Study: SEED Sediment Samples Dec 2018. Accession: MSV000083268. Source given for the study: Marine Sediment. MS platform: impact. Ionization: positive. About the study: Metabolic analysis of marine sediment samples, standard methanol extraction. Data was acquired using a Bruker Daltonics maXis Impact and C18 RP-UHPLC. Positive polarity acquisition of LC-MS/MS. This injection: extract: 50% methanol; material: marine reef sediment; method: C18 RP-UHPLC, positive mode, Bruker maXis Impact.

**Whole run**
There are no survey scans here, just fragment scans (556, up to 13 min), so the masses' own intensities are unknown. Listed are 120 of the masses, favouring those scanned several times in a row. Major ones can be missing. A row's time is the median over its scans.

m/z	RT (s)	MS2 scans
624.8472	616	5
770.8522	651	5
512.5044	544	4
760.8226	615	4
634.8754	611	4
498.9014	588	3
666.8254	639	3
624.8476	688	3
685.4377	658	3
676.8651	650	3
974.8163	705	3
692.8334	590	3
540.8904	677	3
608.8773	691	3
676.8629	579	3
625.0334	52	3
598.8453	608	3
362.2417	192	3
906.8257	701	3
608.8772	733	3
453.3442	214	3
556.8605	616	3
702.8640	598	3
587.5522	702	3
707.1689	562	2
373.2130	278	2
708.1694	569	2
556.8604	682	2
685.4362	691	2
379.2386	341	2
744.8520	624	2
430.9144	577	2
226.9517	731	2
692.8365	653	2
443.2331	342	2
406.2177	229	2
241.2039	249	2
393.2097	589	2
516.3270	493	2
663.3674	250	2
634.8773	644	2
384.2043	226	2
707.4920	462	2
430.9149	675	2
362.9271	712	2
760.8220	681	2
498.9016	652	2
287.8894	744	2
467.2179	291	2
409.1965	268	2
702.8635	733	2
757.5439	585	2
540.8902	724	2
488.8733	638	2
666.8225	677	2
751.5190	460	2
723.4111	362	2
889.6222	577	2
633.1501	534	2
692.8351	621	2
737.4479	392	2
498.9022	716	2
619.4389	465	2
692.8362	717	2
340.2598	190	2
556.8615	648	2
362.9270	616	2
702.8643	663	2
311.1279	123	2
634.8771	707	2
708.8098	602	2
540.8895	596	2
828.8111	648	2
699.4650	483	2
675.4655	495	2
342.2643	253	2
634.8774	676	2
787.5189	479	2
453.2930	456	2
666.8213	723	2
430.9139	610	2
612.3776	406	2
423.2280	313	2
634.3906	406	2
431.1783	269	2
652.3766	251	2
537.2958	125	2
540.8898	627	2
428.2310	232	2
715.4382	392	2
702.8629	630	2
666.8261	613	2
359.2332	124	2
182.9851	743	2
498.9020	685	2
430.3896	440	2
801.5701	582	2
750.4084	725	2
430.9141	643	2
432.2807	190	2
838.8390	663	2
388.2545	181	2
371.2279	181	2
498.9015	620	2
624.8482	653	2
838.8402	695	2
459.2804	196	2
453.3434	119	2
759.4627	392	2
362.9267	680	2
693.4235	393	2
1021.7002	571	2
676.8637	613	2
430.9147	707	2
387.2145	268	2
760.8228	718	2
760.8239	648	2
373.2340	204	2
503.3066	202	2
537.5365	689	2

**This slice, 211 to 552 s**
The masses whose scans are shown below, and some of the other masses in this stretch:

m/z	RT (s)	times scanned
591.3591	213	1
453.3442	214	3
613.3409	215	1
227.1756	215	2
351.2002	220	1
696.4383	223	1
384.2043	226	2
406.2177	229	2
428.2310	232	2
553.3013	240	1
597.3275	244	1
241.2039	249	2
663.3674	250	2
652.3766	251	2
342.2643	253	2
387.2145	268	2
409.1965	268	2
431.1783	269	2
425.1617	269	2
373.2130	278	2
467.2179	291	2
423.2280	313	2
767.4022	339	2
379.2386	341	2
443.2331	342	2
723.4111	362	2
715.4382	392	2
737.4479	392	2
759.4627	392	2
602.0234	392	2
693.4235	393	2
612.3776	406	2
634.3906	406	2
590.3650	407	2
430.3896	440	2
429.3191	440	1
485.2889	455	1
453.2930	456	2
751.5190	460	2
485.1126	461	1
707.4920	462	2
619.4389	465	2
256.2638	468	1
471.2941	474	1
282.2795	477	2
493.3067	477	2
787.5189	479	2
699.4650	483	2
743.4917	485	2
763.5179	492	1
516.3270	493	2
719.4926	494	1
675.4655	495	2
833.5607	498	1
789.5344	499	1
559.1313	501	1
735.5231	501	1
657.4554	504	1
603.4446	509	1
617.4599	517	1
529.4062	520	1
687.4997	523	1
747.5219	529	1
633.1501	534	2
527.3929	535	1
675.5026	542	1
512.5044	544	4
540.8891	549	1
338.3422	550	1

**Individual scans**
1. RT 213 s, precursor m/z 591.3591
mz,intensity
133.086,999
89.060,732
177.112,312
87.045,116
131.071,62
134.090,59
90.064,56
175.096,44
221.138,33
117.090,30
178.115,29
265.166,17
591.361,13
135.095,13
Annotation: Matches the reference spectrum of HO-PEG13-OH. Formula C26H54O14, ion [M+H]+, structure OCCOCCOCCOCCOCCOCCOCCOCCOCCOCCOCCOCCOCCO. No standard was run, so an isomer is possible.
Peaks:
591.361 = C26H55O14+ precursor
221.138 = C10H21O5+ (*CCOCCOCCOCCOCCO)
177.112 = C8H17O4+ (*CCOCCOCCOCCO)
175.096 = C8H15O4+
133.086 = C6H13O3+ (*CCOCCOCCO)
131.071 = C6H11O3+
117.090 = C6H13O2+
89.060 = C4H9O2+ (*CCOCCO)
87.045 = C4H7O2+

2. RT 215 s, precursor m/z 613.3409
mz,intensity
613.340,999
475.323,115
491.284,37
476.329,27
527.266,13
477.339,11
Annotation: Appears at about the same time as scan 1, and together they fit one molecule, C26H54O14, as [M+H]+ there and [M+Na]+ here. C26H54O14, seen as [M+Na]+; assigned to HO-PEG13-OH, OCCOCCOCCOCCOCCOCCOCCOCCOCCOCCOCCOCCOCCO. This ion alone may not settle the call. (p = 0.90).
Peaks:
613.340 = C26H54NaO14+ precursor
527.266 = C21H44NaO13+ (C5H10O lost)
475.323 = C23H48NaO8+

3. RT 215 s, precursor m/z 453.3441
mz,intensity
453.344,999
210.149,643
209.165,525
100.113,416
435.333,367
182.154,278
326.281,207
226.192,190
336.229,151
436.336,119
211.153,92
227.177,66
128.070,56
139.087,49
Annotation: Ion formula C24H45N4O4+; adduct and structure open. (p = 1.00). Likely class: Lactams.
Peaks:
453.344 = C24H45N4O4+ precursor
435.333 = C24H43N4O3+ (H2O lost)
326.281 = C18H36N3O2+
226.192 = C12H24N3O+
210.149 = C12H20NO2+
209.165 = C12H21N2O+
182.154 = C11H20NO+
139.087 = C7H11N2O+
128.070 = C6H10NO2+
100.113 = C6H14N+

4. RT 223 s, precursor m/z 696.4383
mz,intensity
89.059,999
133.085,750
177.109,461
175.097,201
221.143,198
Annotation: C30H62O16, seen as [M+NH4]+; assigned to HO-PEG15-OH, OCCOCCOCCOCCOCCOCCOCCOCCOCCOCCOCCOCCOCCOCCOCCO. (p = 0.90).
Candidates for C30H62O16 [M+NH4]+, with the chance of each:
HO-PEG15-OH, OCCOCCOCCOCCOCCOCCOCCOCCOCCOCCOCCOCCOCCOCCOCCO (0.90)
not listed (0.10)
Peaks:
175.097 = C8H15O4+
133.085 = C6H13O3+ (*CCOCCOCCO)
89.059 = C4H9O2+ (*CCOCCO)

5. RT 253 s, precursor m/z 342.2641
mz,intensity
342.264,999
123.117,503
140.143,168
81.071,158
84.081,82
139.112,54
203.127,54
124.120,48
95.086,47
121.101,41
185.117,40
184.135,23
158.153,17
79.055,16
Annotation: Ion formula C19H36NO4+; adduct and structure open. (p = 1.00).
Peaks:
342.264 = C19H36NO4+ precursor
203.127 = C10H19O4+
185.117 = C10H17O3+
140.143 = C9H18N+
139.112 = C9H15O+
123.117 = C9H15+
121.101 = C9H13+
95.086 = C7H11+
84.081 = C5H10N+
81.071 = C6H9+

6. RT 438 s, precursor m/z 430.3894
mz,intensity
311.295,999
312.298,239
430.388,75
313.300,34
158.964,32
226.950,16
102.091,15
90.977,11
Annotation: [M]+ of C25H52NO4; a weak lead is bis(2-hydroxyethyl)-methyl-(2-octadecanoyloxyethyl)azanium, CCCCCCCCCCCCCCCCCC(=O)OCC[N+](C)(CCO)CCO or something close to it. (p = 0.62).
Peaks:
430.388 = C25H52NO4+ precursor
311.295 = C20H39O2+

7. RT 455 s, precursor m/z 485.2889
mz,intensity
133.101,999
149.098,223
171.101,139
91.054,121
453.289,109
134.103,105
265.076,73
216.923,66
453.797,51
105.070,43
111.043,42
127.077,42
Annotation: Tentatively CCCc1ccc(C2OC(C(O)CO)C3OC(c4ccc(CCC)cc4)OC(CCC)C3O2)cc1 (C29H40O6, [M+H]+). A better scan would help confirm this. (p = 0.54).
Candidates for C29H40O6 [M+H]+, with the chance of each:
CCCc1ccc(C2OC(C(O)CO)C3OC(c4ccc(CCC)cc4)OC(CCC)C3O2)cc1 (0.54)
not listed (0.46)
Peaks:
171.101 = C9H15O3+
133.101 = C10H13+
111.043 = C6H7O2+
105.070 = C8H9+
91.054 = C7H7+

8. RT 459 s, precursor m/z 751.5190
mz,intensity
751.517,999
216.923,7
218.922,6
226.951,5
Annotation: Best ion formula, uncertain: C37H76NaO13+. This ion alone may not settle the call.

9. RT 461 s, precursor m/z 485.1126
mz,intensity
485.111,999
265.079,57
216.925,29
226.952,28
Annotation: Best ion formula, uncertain: C23H21F3N2NaO3S+. This ion alone may not settle the call. (p = 0.89)

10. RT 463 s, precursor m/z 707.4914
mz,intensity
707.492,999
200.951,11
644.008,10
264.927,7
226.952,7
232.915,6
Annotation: Best ion formula, uncertain: C35H72NaO12+. This ion alone may not settle the call.

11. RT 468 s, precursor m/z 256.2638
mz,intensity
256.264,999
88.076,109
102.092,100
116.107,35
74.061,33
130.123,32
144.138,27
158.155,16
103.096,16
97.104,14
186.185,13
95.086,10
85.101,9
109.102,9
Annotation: [M+H]+ of C16H33NO; probably Palmitamide, CCCCCCCCCCCCCCCC(N)=O or a near isomer. (p = 0.74). Likely class: Fatty Acyls.
Peaks:
256.264 = C16H34NO+ precursor
186.185 = C11H24NO+ (C5H10 lost)
158.155 = C9H20NO+ (C7H14 lost)
144.138 = C8H18NO+
130.123 = C7H16NO+
116.107 = C6H14NO+
102.092 = C5H12NO+
95.086 = C7H11+
88.076 = C4H10NO+
85.101 = C6H13+
74.061 = C3H8NO+

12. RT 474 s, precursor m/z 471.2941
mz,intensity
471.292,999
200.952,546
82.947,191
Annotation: Best ion formula, uncertain: C25H43O8+. A better scan would help confirm this.

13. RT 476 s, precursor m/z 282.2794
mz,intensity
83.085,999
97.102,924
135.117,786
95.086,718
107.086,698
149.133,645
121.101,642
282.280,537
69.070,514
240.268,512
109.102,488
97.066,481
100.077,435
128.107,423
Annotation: A weak lead: FA 18:1 amide, C18H35NO, [M+H]+. (p = 0.51).
Peaks:
282.280 = C18H36NO+ precursor
240.268 = C16H34N+ (C2H2O lost)
149.133 = C11H17+
135.117 = C10H15+
128.107 = C7H14NO+
121.101 = C9H13+
109.102 = C8H13+
107.086 = C8H11+
97.102 = C7H13+
97.066 = C6H9O+
95.086 = C7H11+
83.085 = C6H11+
69.070 = C5H9+

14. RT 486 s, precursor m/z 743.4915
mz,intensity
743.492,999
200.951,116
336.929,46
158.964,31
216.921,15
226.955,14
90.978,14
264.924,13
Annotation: [M+Na]+ of C38H72O12; a weak lead is CCCCCC=CCC=CCCCCCCCC(=O)OCCOCCOCCOCCOCCOCCOCCOCCOCCOCCO or something close to it. This ion alone may not settle the call. (p = 0.51).
Peaks:
743.492 = C38H72NaO12+ precursor
90.978 = C3NaO2+

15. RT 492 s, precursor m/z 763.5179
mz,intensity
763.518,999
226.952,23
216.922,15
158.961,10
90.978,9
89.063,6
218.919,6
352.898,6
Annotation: Best ion formula, uncertain: C38H76NaO13+. A better scan would help confirm this.

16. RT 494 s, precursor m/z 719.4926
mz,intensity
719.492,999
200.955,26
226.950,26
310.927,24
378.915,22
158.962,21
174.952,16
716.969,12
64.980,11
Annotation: Best ion formula, uncertain: C36H72NaO12+. This ion alone may not settle the call.

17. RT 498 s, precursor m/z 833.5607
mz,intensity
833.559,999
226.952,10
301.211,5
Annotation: Best ion formula, uncertain: C42H82NaO14+. This ion alone may not settle the call.

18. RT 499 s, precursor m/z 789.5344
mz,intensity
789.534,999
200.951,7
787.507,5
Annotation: Likely formula C40H78O13 ([M+Na]+, ion C40H78NaO13+). This ion alone may not settle the call. (p = 0.82)

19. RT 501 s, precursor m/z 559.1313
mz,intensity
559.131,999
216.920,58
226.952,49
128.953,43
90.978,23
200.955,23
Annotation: Likely siloxane background ion. A better scan would help confirm this. (p = 0.93)

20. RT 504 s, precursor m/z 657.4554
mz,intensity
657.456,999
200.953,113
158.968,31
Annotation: Ion formula C34H66NaO10+; adduct and structure open. This ion alone may not settle the call.

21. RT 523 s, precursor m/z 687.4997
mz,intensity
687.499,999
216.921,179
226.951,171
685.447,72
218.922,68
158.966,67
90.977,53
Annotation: Likely inorganic or metal-containing ion. (p = 0.80)

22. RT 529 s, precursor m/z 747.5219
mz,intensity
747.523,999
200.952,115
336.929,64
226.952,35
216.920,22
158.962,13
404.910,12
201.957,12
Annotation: Best ion formula, uncertain: C38H76NaO12+. A better scan would help confirm this.

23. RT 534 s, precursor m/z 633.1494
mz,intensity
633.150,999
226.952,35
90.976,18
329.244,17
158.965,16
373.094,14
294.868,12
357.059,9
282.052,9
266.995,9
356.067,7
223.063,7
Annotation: Best ion formula, uncertain: C33H31Cl2N4O3S+. A better scan would help confirm this. (p = 0.70).
Candidates for C33H30Cl2N4O3S [M+H]+, with the chance of each:
Cc1cc(C)c(C2C(C#N)=C(N)N(c3ccc(Cl)c([N+](=O)[O-])c3)C3=C2C(=O)CC(C)(C)C3)cc1CSc1ccc(Cl)cc1 (0.08)
Cc1cc(CSc2ccc(Cl)cc2)c(C)c(C2C(C#N)=C(N)N(c3cc([N+](=O)[O-])ccc3Cl)C3=C2C(=O)CC(C)(C)C3)c1 (0.04)
Cc1cc(C)c(C2C(C#N)=C(N)N(c3cc([N+](=O)[O-])ccc3Cl)C3=C2C(=O)CC(C)(C)C3)cc1CSc1ccc(Cl)cc1 (0.04)
Cc1cc(C)c(C2C(C#N)=C(N)N(c3ccc(Cl)cc3[N+](=O)[O-])C3=C2C(=O)CC(C)(C)C3)cc1CSc1ccc(Cl)cc1 (0.03)
Cc1cc(CSc2ccc(Cl)cc2)c(C)c(C2C(C#N)=C(N)N(c3ccc(Cl)c([N+](=O)[O-])c3)C3=C2C(=O)CC(C)(C)C3)c1 (0.03)
not listed (0.78)
Peaks:
633.150 = C33H31Cl2N4O3S+ precursor
357.059 = C16H19Cl2N2OS+
223.063 = C11H12ClN2O+
158.965 = C4H2ClN3S+•

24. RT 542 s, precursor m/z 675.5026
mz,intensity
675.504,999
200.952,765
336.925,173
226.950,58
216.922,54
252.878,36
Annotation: Likely inorganic or metal-containing ion. (p = 0.80)

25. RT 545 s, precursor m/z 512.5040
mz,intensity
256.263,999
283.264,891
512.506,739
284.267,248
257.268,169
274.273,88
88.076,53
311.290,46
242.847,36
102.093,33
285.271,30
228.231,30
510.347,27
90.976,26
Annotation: Ion formula C32H66NO3+; adduct and structure open. A better scan would help confirm this. (p = 0.96).
Peaks:
512.506 = C32H66NO3+ precursor
283.264 = C18H35O2+
274.273 = C16H36NO2+
256.263 = C16H34NO+
88.076 = C4H10NO+

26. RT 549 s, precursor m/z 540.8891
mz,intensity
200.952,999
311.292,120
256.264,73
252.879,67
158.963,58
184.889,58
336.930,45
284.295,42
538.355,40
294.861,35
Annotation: Likely inorganic or metal-containing ion. (p = 0.80)

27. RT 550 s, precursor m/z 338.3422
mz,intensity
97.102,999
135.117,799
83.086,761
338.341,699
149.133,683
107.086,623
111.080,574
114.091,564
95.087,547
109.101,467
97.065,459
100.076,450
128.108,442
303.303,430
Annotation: Likely formula C22H43NO ([M+H]+, ion C22H44NO+). (p = 0.96). Likely class: Fatty Acyls.
Peaks:
338.341 = C22H44NO+ precursor
149.133 = C11H17+
135.117 = C10H15+
128.108 = C7H14NO+
114.091 = C6H12NO+
111.080 = C7H11O+
109.101 = C8H13+
107.086 = C8H11+
100.076 = C5H10NO+
97.102 = C7H13+
97.065 = C6H9O+
83.086 = C6H11+

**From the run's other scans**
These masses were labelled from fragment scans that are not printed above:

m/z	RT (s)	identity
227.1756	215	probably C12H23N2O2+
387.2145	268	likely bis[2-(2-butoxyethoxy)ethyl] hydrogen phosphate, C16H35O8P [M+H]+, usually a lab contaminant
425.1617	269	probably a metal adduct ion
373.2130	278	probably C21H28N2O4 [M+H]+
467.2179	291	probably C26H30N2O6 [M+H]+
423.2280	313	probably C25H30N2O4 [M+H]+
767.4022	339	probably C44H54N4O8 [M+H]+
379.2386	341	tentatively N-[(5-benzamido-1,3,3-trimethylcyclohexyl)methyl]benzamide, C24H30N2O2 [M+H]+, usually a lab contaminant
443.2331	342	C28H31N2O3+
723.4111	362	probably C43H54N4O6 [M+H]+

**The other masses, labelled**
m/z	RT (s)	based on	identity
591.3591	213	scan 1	putatively HO-PEG13-OH, C26H54O14 [M+H]+, usually a lab contaminant
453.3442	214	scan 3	C24H45N4O4+
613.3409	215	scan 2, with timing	probably [M+Na]+ of the molecule that gives 591.3591 (putatively HO-PEG13-OH), usually a lab contaminant
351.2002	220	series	likely a PEG-type polymer or detergent, in a series 44.026 Da apart in neutral mass
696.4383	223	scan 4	HO-PEG15-OH, C30H62O16 [M+NH4]+, usually a lab contaminant
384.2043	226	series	likely a PEG-type polymer or detergent, in a series 44.026 Da apart in neutral mass
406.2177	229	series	likely a PEG-type polymer or detergent, in a series 44.026 Da apart in neutral mass
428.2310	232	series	likely a PEG-type polymer or detergent, in a series 44.026 Da apart in neutral mass
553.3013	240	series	likely a PEG-type polymer or detergent, in a series 44.026 Da apart in neutral mass
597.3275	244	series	likely a PEG-type polymer or detergent, in a series 44.026 Da apart in neutral mass
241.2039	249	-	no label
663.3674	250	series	likely a PEG-type polymer or detergent, in a series 44.026 Da apart in neutral mass
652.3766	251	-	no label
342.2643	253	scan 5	C19H36NO4+
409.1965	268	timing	probably [M+Na]+ of the molecule that gives 387.2145 (C16H35O8P), usually a lab contaminant
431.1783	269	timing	probably [M+2Na-H]+ of the molecule that gives 387.2145 (C16H35O8P), usually a lab contaminant
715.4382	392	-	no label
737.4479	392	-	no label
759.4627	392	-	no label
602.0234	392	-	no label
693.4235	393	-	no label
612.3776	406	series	likely a PEG-type polymer or detergent, in a series 44.026 Da apart in neutral mass
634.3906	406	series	likely a PEG-type polymer or detergent, in a series 44.026 Da apart in neutral mass
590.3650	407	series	likely a PEG-type polymer or detergent, in a series 44.026 Da apart in neutral mass
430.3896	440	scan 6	tentatively bis(2-hydroxyethyl)-methyl-(2-octadecanoyloxyethyl)azanium or an isomer, C25H52NO4 [M]+, usually a lab contaminant
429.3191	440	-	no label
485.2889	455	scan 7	tentatively CCCc1ccc(C2OC(C(O)CO)C3OC(c4ccc(CCC)cc4)OC(CCC)C3O2)cc1, C29H40O6 [M+H]+
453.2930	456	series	likely a PEG-type polymer or detergent, in a series 44.026 Da apart in neutral mass
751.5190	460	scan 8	tentatively C37H76NaO13+
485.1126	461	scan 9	tentatively C23H21F3N2NaO3S+
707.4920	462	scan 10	tentatively C35H72NaO12+
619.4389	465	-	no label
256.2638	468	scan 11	likely Palmitamide or an isomer, C16H33NO [M+H]+, usually a lab contaminant
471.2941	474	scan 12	tentatively C25H43O8+
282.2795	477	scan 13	tentatively FA 18:1 amide, C18H35NO [M+H]+, usually a lab contaminant
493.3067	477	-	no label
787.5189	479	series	likely a PEG-type polymer or detergent, in a series 44.026 Da apart in neutral mass
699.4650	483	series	likely a PEG-type polymer or detergent, in a series 44.026 Da apart in neutral mass
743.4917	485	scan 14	tentatively CCCCCC=CCC=CCCCCCCCC(=O)OCCOCCOCCOCCOCCOCCOCCOCCOCCOCCO or an isomer, C38H72O12 [M+Na]+, usually a lab contaminant
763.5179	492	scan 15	tentatively C38H76NaO13+
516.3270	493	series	likely a PEG-type polymer or detergent, in a series 44.026 Da apart in neutral mass
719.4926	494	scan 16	tentatively C36H72NaO12+
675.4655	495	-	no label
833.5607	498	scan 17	tentatively C42H82NaO14+, in a PEG-type series, so probably a contaminant
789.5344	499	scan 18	probably C40H78O13 [M+Na]+, in a PEG-type series, so probably a contaminant
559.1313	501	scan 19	probably a siloxane background ion
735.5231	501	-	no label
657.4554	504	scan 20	probably C34H66NaO10+, in a PEG-type series, so probably a contaminant
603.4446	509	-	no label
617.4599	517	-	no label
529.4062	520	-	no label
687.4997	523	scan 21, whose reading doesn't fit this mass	no label
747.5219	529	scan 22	tentatively C38H76NaO12+
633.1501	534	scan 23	tentatively C33H31Cl2N4O3S+
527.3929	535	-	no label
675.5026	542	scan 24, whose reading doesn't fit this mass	no label
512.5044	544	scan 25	probably C32H66NO3+
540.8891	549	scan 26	probably an inorganic or metal-containing ion
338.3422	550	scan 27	probably C22H43NO [M+H]+

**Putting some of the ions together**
- At 213 s, 2 masses probably come from one molecule, putatively HO-PEG13-OH (C26H54O14), usually a lab contaminant: 591.3591 [M+H]+ and 613.3409 [M+Na]+.
- At 268 s, 3 masses probably come from one molecule, likely bis[2-(2-butoxyethoxy)ethyl] hydrogen phosphate (C16H35O8P), usually a lab contaminant: 387.2145 [M+H]+, 409.1965 [M+Na]+ and 431.1783 [M+2Na-H]+.